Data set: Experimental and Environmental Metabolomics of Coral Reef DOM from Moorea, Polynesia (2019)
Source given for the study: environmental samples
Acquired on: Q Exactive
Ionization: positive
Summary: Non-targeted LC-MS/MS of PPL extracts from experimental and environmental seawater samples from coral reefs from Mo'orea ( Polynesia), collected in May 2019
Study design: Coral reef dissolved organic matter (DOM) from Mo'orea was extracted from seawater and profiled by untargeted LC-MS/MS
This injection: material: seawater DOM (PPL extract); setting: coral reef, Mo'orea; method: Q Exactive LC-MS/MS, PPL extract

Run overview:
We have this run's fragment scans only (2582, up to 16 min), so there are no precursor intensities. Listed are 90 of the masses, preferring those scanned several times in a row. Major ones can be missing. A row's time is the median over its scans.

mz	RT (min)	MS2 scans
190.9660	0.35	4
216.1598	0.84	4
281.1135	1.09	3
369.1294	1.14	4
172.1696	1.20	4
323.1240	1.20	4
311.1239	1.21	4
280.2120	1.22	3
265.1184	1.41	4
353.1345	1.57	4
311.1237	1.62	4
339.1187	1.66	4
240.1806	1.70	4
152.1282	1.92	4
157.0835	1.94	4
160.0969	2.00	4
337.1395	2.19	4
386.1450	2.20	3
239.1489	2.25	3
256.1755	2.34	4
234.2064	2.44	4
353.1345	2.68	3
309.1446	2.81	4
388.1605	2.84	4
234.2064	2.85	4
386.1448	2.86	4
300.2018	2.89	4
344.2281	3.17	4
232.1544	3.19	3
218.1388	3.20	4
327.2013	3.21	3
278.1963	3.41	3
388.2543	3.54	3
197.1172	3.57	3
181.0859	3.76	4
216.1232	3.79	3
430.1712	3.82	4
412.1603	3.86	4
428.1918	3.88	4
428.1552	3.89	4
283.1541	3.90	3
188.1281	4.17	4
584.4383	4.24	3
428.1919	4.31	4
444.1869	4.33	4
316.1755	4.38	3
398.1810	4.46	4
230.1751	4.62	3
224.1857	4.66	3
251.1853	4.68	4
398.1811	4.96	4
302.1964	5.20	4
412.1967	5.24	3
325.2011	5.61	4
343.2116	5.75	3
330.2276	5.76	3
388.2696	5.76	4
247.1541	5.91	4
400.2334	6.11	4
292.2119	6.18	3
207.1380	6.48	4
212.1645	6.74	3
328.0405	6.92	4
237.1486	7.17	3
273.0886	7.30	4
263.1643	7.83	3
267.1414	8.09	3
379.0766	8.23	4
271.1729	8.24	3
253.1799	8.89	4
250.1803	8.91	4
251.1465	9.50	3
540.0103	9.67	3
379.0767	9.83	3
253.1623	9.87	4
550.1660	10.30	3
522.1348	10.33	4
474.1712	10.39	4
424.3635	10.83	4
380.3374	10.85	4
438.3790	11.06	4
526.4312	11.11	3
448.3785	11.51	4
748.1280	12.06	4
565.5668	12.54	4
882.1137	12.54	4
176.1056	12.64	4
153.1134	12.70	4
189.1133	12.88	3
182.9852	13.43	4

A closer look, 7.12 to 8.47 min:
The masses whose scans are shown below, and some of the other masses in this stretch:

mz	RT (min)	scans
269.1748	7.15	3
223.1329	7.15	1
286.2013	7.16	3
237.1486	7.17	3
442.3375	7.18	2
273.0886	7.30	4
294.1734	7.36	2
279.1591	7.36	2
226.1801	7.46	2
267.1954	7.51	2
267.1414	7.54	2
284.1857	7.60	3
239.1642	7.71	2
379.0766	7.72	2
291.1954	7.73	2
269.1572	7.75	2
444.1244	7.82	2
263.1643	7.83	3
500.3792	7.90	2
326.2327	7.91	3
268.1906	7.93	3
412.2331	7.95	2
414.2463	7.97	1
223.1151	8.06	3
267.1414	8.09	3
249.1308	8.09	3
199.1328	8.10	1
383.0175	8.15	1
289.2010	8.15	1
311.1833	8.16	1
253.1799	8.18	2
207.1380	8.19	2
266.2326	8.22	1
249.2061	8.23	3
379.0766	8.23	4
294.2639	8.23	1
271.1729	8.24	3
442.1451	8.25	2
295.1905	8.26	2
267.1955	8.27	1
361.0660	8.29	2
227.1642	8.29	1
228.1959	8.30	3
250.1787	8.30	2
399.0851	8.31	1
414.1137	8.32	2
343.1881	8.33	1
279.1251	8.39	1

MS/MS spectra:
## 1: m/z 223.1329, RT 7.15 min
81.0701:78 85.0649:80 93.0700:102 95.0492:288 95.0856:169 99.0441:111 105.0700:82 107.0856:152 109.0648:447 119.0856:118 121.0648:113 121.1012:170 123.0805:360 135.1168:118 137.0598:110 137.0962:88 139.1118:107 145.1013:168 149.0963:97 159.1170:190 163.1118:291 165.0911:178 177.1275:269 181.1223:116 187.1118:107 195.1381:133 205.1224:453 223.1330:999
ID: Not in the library, but it fragments like 1,2-Dihydro-alpha-santonin (CC1=C2C3OC(=O)C(C)C3CCC2(C)CCC1=O) offset by -26.0157 = -C2H2. So [M+H]+ of C13H18O3. The formula is firmer than the structure.
Annotated peaks: 223.1330 precursor; 205.1224 C13H17O2+ (H2O lost); 195.1381 C12H19O2+ (CO lost); 181.1223 C11H17O2+ (C2H2O lost); 177.1275 C12H17O+ (CH2O2 lost); 165.0911 C10H13O2+ (C3H6O lost); 163.1118 C11H15O+ (C2H4O2 lost); 159.1170 C12H15+ (CH2O2 + H2O lost); 149.0963 C10H13O+ (C3H6O2 lost); 145.1013 C11H13+ (C2H6O3 lost); 139.1118 C9H15O+ (C4H4O2 lost); 137.0962 C9H13O+ (C4H6O2 lost); 135.1168 C10H15+ (C3H4O3 lost); 123.0805 C8H11O+; 121.0648 C8H9O+; 119.0856 C9H11+; 109.0648 C7H9O+; 107.0856 C8H11+; 105.0700 C8H9+; 99.0441 C5H7O2+; 95.0856 C7H11+; 95.0492 C6H7O+; 93.0700 C7H9+; 85.0649 C5H9O+; 81.0701 C6H9+

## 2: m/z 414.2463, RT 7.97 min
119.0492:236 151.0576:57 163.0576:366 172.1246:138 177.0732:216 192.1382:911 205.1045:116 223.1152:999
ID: Level 4: C25H35NO2S | [M+H]+.
Annotated peaks: 223.1152 C13H19OS+; 205.1045 C13H17S+; 192.1382 C12H18NO+; 177.0732 C11H13S+; 172.1246 C13H16+•; 163.0576 C10H11S+; 151.0576 C9H11S+; 119.0492 C8H7O+

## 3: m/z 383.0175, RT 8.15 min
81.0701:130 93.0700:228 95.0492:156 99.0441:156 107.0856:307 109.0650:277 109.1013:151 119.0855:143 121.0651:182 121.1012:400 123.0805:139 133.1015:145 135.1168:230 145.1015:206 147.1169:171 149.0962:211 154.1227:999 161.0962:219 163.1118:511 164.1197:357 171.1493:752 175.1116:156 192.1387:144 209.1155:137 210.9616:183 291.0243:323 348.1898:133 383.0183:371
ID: By mass alone: 171.1493 C9H19N2O+, 163.1118 C11H15O+, 154.1227 C9H16NO+, 149.0962 C10H13O+, 147.1169 C11H15+, 145.1015 C11H13+, 135.1168 C10H15+, 133.1015 C10H13+, 123.0805 C8H11O+, 121.0651 C8H9O+, 119.0855 C9H11+, 109.1013 C8H13+, 109.0650 C7H9O+, 107.0856 C8H11+, 99.0441 C5H7O2+, 95.0492 C6H7O+, 93.0700 C7H9+, 81.0701 C6H9+. No formula scored well. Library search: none.

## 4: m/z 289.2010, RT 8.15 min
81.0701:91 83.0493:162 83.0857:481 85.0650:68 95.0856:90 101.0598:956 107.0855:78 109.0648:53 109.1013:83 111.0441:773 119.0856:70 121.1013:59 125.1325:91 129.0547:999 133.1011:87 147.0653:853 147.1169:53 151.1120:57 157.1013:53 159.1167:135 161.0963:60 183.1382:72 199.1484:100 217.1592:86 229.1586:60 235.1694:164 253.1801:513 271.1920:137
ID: [M+H]+ of C15H28O5; a weak lead is 6-(9-hydroxynonoxy)-6-oxohexanoic acid, O=C(O)CCCCC(=O)OCCCCCCCCCO or something close to it. Confidence 0.51.
Annotated peaks: 253.1801 C15H25O3+ (2 H2O lost); 235.1694 C15H23O2+ (3 H2O lost); 217.1592 C15H21O+; 199.1484 C15H19+; 183.1382 C11H19O2+; 159.1167 C12H15+; 157.1013 C12H13+; 151.1120 C10H15O+; 147.1169 C11H15+; 147.0653 C6H11O4+; 133.1011 C10H13+; 129.0547 C6H9O3+; 125.1325 C9H17+; 119.0856 C9H11+; 111.0441 C6H7O2+; 109.1013 C8H13+; 109.0648 C7H9O+; 107.0855 C8H11+; 101.0598 C5H9O2+; 95.0856 C7H11+; 85.0650 C5H9O+; 83.0857 C6H11+; 83.0493 C5H7O+; 81.0701 C6H9+
Ranked candidates for C15H28O5 [M+H]+: 37% 6-(9-hydroxynonoxy)-6-oxohexanoic acid, O=C(O)CCCCC(=O)OCCCCCCCCCO; 63% something else

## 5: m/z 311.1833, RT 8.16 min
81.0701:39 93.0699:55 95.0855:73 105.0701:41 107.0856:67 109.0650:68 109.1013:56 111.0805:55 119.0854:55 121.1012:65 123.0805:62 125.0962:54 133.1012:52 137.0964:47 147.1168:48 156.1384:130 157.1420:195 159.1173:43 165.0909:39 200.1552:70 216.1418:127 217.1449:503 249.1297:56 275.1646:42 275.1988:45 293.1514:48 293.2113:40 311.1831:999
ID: Elutes with scan 4, and the two masses fit one molecule, C15H28O5, as [M+H]+ there and [M+Na]+ here. That would make the ion C15H28NaO5+.

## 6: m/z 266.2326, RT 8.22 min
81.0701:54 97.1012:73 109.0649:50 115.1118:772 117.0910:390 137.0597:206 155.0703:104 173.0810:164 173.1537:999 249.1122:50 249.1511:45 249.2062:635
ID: Tentatively Tri(propylene glycol) butyl ether, CCCCOCC(C)OCC(C)OCC(C)O (C13H28O4, [M+NH4]+). Confidence 0.69. Likely class: Organooxygen compounds.
Annotated peaks: 249.2062 C13H29O4+ (NH3 lost); 173.1537 C10H21O2+; 117.0910 C6H13O2+; 115.1118 C7H15O+; 109.0649 C7H9O+; 97.1012 C7H13+; 81.0701 C6H9+
Ranked candidates for C13H28O4 [M+NH4]+: 69% Tri(propylene glycol) butyl ether, CCCCOCC(C)OCC(C)OCC(C)O; 8% 3-[3-(3-butoxypropoxy)propoxy]propan-1-ol, CCCCOCCCOCCCOCCCO; 23% something else

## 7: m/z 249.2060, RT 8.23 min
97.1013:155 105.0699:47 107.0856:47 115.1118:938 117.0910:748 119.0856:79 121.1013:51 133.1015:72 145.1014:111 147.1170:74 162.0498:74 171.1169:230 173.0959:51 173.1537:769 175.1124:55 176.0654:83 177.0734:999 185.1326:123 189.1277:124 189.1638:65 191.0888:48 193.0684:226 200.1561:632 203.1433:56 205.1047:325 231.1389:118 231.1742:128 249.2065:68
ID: Elutes with scan 6, and together they fit one molecule, C13H28O4, as [M+NH4]+ there and [M+H]+ here. The ion is then C13H29O4+.

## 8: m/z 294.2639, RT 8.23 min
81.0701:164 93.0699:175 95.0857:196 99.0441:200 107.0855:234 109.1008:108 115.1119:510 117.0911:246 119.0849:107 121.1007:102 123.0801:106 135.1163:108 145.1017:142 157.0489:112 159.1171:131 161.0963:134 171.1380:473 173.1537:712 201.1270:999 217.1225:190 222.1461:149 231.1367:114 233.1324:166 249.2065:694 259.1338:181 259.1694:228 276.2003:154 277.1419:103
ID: Likely formula C15H32O4 ([M+NH4]+, ion C15H36NO4+).

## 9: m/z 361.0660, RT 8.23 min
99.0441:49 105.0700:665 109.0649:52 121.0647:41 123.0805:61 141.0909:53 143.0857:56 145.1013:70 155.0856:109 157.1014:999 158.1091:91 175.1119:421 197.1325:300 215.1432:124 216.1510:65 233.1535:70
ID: By mass alone: 157.1014 C12H13+, 155.0856 C12H11+, 145.1013 C11H13+, 143.0857 C11H11+, 141.0909 C8H13O2+, 123.0805 C8H11O+, 109.0649 C7H9O+, 105.0700 C8H9+. Formula candidates: C16H18BrN4O+ 0.33. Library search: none.

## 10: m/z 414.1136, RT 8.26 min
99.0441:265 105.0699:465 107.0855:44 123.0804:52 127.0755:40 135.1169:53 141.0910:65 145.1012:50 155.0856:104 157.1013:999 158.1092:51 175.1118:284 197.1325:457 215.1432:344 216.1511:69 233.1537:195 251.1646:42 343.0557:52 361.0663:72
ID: By mass alone: 157.1013 C12H13+, 155.0856 C12H11+, 145.1012 C11H13+, 141.0910 C8H13O2+, 135.1169 C10H15+, 123.0804 C8H11O+, 105.0699 C8H9+, 99.0441 C5H7O2+. Formula candidates: C19H25ClNO5S+ 0.13; C16H20N3O10+ 0.10. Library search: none.

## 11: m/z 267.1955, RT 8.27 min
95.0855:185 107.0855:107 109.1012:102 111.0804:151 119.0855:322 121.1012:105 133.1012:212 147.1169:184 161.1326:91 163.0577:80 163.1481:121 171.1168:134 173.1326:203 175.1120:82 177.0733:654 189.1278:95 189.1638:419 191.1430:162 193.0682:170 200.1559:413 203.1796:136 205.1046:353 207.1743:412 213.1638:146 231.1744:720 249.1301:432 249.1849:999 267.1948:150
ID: Likely formula C16H26O3 ([M+H]+, ion C16H27O3+). Confidence 0.86.
Annotated peaks: 267.1948 precursor; 249.1849 C16H25O2+ (H2O lost); 231.1744 C16H23O+ (2 H2O lost); 213.1638 C16H21+ (3 H2O lost); 207.1743 C14H23O+ (C2H4O2 lost); 203.1796 C15H23+ (CH2O2 + H2O lost); 200.1559 C15H20+•; 191.1430 C13H19O+ (C3H8O2 lost); 189.1638 C14H21+ (C2H6O3 lost); 189.1278 C13H17O+; 173.1326 C13H17+; 171.1168 C13H15+; 163.1481 C12H19+; 161.1326 C12H17+; 147.1169 C11H15+; 133.1012 C10H13+; 119.0855 C9H11+; 111.0804 C7H11O+; 109.1012 C8H13+; 107.0855 C8H11+; 95.0855 C7H11+

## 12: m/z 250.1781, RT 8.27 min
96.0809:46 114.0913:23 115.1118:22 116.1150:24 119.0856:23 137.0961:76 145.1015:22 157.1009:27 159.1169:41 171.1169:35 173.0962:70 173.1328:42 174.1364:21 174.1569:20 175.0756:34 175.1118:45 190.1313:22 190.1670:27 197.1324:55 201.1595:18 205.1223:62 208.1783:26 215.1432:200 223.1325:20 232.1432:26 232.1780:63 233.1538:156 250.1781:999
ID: Composition C13H25NNaO2+; not identified further. Another ion of the same compound would help confirm this.

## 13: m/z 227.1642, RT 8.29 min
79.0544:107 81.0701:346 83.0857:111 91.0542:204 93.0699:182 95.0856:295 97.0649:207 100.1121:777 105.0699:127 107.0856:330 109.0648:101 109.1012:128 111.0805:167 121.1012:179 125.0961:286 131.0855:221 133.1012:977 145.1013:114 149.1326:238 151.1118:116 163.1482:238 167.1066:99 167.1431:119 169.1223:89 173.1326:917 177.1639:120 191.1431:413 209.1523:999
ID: Likely formula C13H22O3 ([M+H]+, ion C13H23O3+). Confidence 0.88.
Annotated peaks: 191.1431 C13H19O+ (2 H2O lost); 173.1326 C13H17+ (3 H2O lost); 169.1223 C10H17O2+ (C3H6O lost); 167.1431 C11H19O+ (C2H4O2 lost); 167.1066 C10H15O2+ (C3H8O lost); 163.1482 C12H19+ (CH2O2 + H2O lost); 151.1118 C10H15O+ (C3H8O2 lost); 149.1326 C11H17+ (C2H6O3 lost); 145.1013 C11H13+; 133.1012 C10H13+; 131.0855 C10H11+; 125.0961 C8H13O+; 111.0805 C7H11O+; 109.1012 C8H13+; 109.0648 C7H9O+; 107.0856 C8H11+; 105.0699 C8H9+; 97.0649 C6H9O+; 95.0856 C7H11+; 93.0699 C7H9+; 91.0542 C7H7+; 83.0857 C6H11+; 81.0701 C6H9+; 79.0544 C6H7+
Ranked candidates for C13H22O3 [M+H]+: 19% tridecane-2,7,12-trione, CC(=O)CCCCC(=O)CCCCC(C)=O; 81% something else

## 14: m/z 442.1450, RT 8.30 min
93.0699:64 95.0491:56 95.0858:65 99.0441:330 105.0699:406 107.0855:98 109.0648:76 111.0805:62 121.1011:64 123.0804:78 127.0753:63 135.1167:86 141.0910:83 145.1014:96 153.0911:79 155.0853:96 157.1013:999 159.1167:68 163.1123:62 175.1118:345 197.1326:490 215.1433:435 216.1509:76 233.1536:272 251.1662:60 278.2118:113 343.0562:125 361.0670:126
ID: By mass alone: 163.1123 C11H15O+, 159.1167 C12H15+, 157.1013 C12H13+, 155.0853 C12H11+, 153.0911 C9H13O2+, 145.1014 C11H13+, 141.0910 C8H13O2+, 135.1167 C10H15+, 127.0753 C7H11O2+, 123.0804 C8H11O+, 111.0805 C7H11O+, 109.0648 C7H9O+, 107.0855 C8H11+, 105.0699 C8H9+, 99.0441 C5H7O2+, 95.0858 C7H11+, 95.0491 C6H7O+, 93.0699 C7H9+. Formula candidates: C27H21FNO4+ 0.16; C21H29ClNO5S+ 0.08. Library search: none.

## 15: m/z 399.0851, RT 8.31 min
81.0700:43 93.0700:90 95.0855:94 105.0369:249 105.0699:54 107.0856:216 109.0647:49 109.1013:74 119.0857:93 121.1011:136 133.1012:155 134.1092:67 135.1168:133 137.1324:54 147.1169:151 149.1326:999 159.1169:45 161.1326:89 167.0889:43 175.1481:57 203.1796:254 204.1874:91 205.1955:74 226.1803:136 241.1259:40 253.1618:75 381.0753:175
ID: Neutral losses: H2O to 381.0753. By mass alone: 161.1326 C12H17+, 149.1326 C11H17+, 147.1169 C11H15+, 137.1324 C10H17+, 135.1168 C10H15+, 133.1012 C10H13+, 119.0857 C9H11+, 109.1013 C8H13+, 107.0856 C8H11+, 105.0699 C8H9+, 95.0855 C7H11+, 93.0700 C7H9+. Formula candidates: C16H19N2O8S+ 0.13. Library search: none.

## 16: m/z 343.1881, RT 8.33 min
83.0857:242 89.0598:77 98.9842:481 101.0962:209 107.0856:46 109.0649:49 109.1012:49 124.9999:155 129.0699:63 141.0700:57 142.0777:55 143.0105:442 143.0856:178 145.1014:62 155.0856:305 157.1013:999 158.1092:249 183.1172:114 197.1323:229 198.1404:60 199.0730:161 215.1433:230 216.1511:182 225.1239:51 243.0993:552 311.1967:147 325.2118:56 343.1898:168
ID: [M+H]+ of C14H31O7P; a weak lead is bis(2-butoxyethyl) 2-hydroxyethyl phosphate, CCCCOCCOP(=O)(OCCO)OCCOCCCC or something close to it. Confidence 0.51.
Annotated peaks: 343.1898 precursor; 243.0993 C8H20O6P+; 199.0730 C6H16O5P+; 183.1172 C14H15+; 158.1092 C12H14+•; 157.1013 C12H13+; 155.0856 C12H11+; 145.1014 C11H13+; 143.0856 C11H11+; 143.0105 C2H8O5P+; 141.0700 C11H9+; 129.0699 C10H9+; 124.9999 C2H6O4P+; 109.1012 C8H13+; 109.0649 C7H9O+; 107.0856 C8H11+; 101.0962 C6H13O+; 98.9842 H4O4P+; 89.0598 C4H9O2+; 83.0857 C6H11+
Ranked candidates for C14H31O7P [M+H]+: 27% bis(2-butoxyethyl) 2-hydroxyethyl phosphate, CCCCOCCOP(=O)(OCCO)OCCOCCCC; 73% something else

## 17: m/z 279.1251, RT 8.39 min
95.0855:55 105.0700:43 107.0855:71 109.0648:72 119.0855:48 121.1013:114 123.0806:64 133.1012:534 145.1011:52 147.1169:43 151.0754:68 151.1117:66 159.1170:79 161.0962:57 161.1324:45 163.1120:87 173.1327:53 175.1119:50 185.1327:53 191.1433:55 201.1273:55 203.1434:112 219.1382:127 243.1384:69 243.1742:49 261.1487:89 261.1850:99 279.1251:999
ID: By mass alone: 173.1327 C13H17+, 163.1120 C11H15O+, 161.1324 C12H17+, 159.1170 C12H15+, 151.1117 C10H15O+, 147.1169 C11H15+, 145.1011 C11H13+, 133.1012 C10H13+, 123.0806 C8H11O+, 119.0855 C9H11+, 109.0648 C7H9O+, 107.0855 C8H11+, 105.0700 C8H9+, 95.0855 C7H11+. No formula scored well. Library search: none.

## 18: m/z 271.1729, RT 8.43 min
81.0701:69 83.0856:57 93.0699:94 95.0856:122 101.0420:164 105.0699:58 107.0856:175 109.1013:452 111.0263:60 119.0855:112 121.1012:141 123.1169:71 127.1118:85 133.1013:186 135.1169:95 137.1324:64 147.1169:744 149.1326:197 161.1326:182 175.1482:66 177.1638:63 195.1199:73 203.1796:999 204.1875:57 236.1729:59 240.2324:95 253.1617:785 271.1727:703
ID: Likely formula C15H26O2S ([M+H]+, ion C15H27O2S+). Confidence 0.83.
Annotated peaks: 271.1727 precursor; 253.1617 C15H25OS+ (H2O lost); 203.1796 C15H23+; 195.1199 C12H19S+ (C3H8O2 lost); 177.1638 C13H21+ (C2H6O2S lost); 175.1482 C13H19+; 161.1326 C12H17+; 149.1326 C11H17+; 147.1169 C11H15+; 137.1324 C10H17+; 135.1169 C10H15+; 133.1013 C10H13+; 127.1118 C8H15O+; 123.1169 C9H15+; 119.0855 C9H11+; 111.0263 C6H7S+; 109.1013 C8H13+; 107.0856 C8H11+; 105.0699 C8H9+; 101.0420 C5H9S+; 95.0856 C7H11+; 93.0699 C7H9+; 83.0856 C6H11+; 81.0701 C6H9+

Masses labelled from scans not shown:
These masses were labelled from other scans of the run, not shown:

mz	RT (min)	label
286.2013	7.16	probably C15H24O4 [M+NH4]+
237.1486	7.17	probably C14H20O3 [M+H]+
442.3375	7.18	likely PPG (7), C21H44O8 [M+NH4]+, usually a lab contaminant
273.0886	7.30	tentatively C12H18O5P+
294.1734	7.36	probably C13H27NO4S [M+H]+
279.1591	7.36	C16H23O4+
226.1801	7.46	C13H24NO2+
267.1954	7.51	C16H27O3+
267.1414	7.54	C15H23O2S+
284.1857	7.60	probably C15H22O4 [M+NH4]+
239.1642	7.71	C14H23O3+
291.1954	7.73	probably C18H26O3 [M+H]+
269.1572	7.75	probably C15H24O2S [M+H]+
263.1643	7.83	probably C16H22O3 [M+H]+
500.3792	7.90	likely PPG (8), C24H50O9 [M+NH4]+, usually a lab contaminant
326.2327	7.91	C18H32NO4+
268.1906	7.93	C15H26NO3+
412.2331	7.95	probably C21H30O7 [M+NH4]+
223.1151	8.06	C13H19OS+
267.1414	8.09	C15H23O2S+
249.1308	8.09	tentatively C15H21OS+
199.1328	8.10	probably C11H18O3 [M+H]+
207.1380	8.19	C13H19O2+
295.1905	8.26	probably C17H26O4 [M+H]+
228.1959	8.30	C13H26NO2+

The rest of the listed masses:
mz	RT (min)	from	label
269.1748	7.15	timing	probably [M+H]+ of the molecule that gives 286.2013 (C15H24O4)
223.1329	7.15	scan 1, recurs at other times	probably C13H18O3 [M+H]+ (perhaps background, or a peak's tail)
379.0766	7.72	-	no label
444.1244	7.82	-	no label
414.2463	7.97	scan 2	probably C25H35NO2S [M+H]+
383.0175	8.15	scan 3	no label
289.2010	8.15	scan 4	tentatively 6-(9-hydroxynonoxy)-6-oxohexanoic acid or an isomer, C15H28O5 [M+H]+, usually a lab contaminant
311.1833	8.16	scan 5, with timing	probably [M+Na]+ of the molecule that gives 289.2010 (tentatively 6-(9-hydroxynonoxy)-6-oxohexanoic acid or an isomer), usually a lab contaminant
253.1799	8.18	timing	probably [M+H-2H2O]+ of the molecule that gives 289.2010 (tentatively 6-(9-hydroxynonoxy)-6-oxohexanoic acid or an isomer), usually a lab contaminant
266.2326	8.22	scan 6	tentatively Tri(propylene glycol) butyl ether, C13H28O4 [M+NH4]+, usually a lab contaminant
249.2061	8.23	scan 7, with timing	probably [M+H]+ of the molecule that gives 266.2326 (tentatively Tri(propylene glycol) butyl ether), usually a lab contaminant
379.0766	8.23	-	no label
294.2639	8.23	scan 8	probably C15H32O4 [M+NH4]+
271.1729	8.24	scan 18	probably C15H26O2S [M+H]+
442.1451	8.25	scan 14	no label
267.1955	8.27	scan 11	probably C16H26O3 [M+H]+
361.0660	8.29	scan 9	no label
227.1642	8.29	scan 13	probably C13H22O3 [M+H]+
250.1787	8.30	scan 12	probably C13H25NNaO2+
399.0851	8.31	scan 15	no label
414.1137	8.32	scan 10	no label
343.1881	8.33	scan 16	tentatively bis(2-butoxyethyl) 2-hydroxyethyl phosphate or an isomer, C14H31O7P [M+H]+, usually a lab contaminant
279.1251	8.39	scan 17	no label

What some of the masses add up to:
- At 7.16 min, 2 masses probably come from one molecule, C15H24O4: 286.2013 [M+NH4]+ and 269.1748 [M+H]+.
- At 8.15 min, 3 masses probably come from one molecule, tentatively 6-(9-hydroxynonoxy)-6-oxohexanoic acid or an isomer (C15H28O5), usually a lab contaminant: 289.2010 [M+H]+, 311.1833 [M+Na]+ and 253.1799 [M+H-2H2O]+.
- At 8.22 min, 2 masses probably come from one molecule, tentatively Tri(propylene glycol) butyl ether (C13H28O4), usually a lab contaminant: 266.2326 [M+NH4]+ and 249.2061 [M+H]+.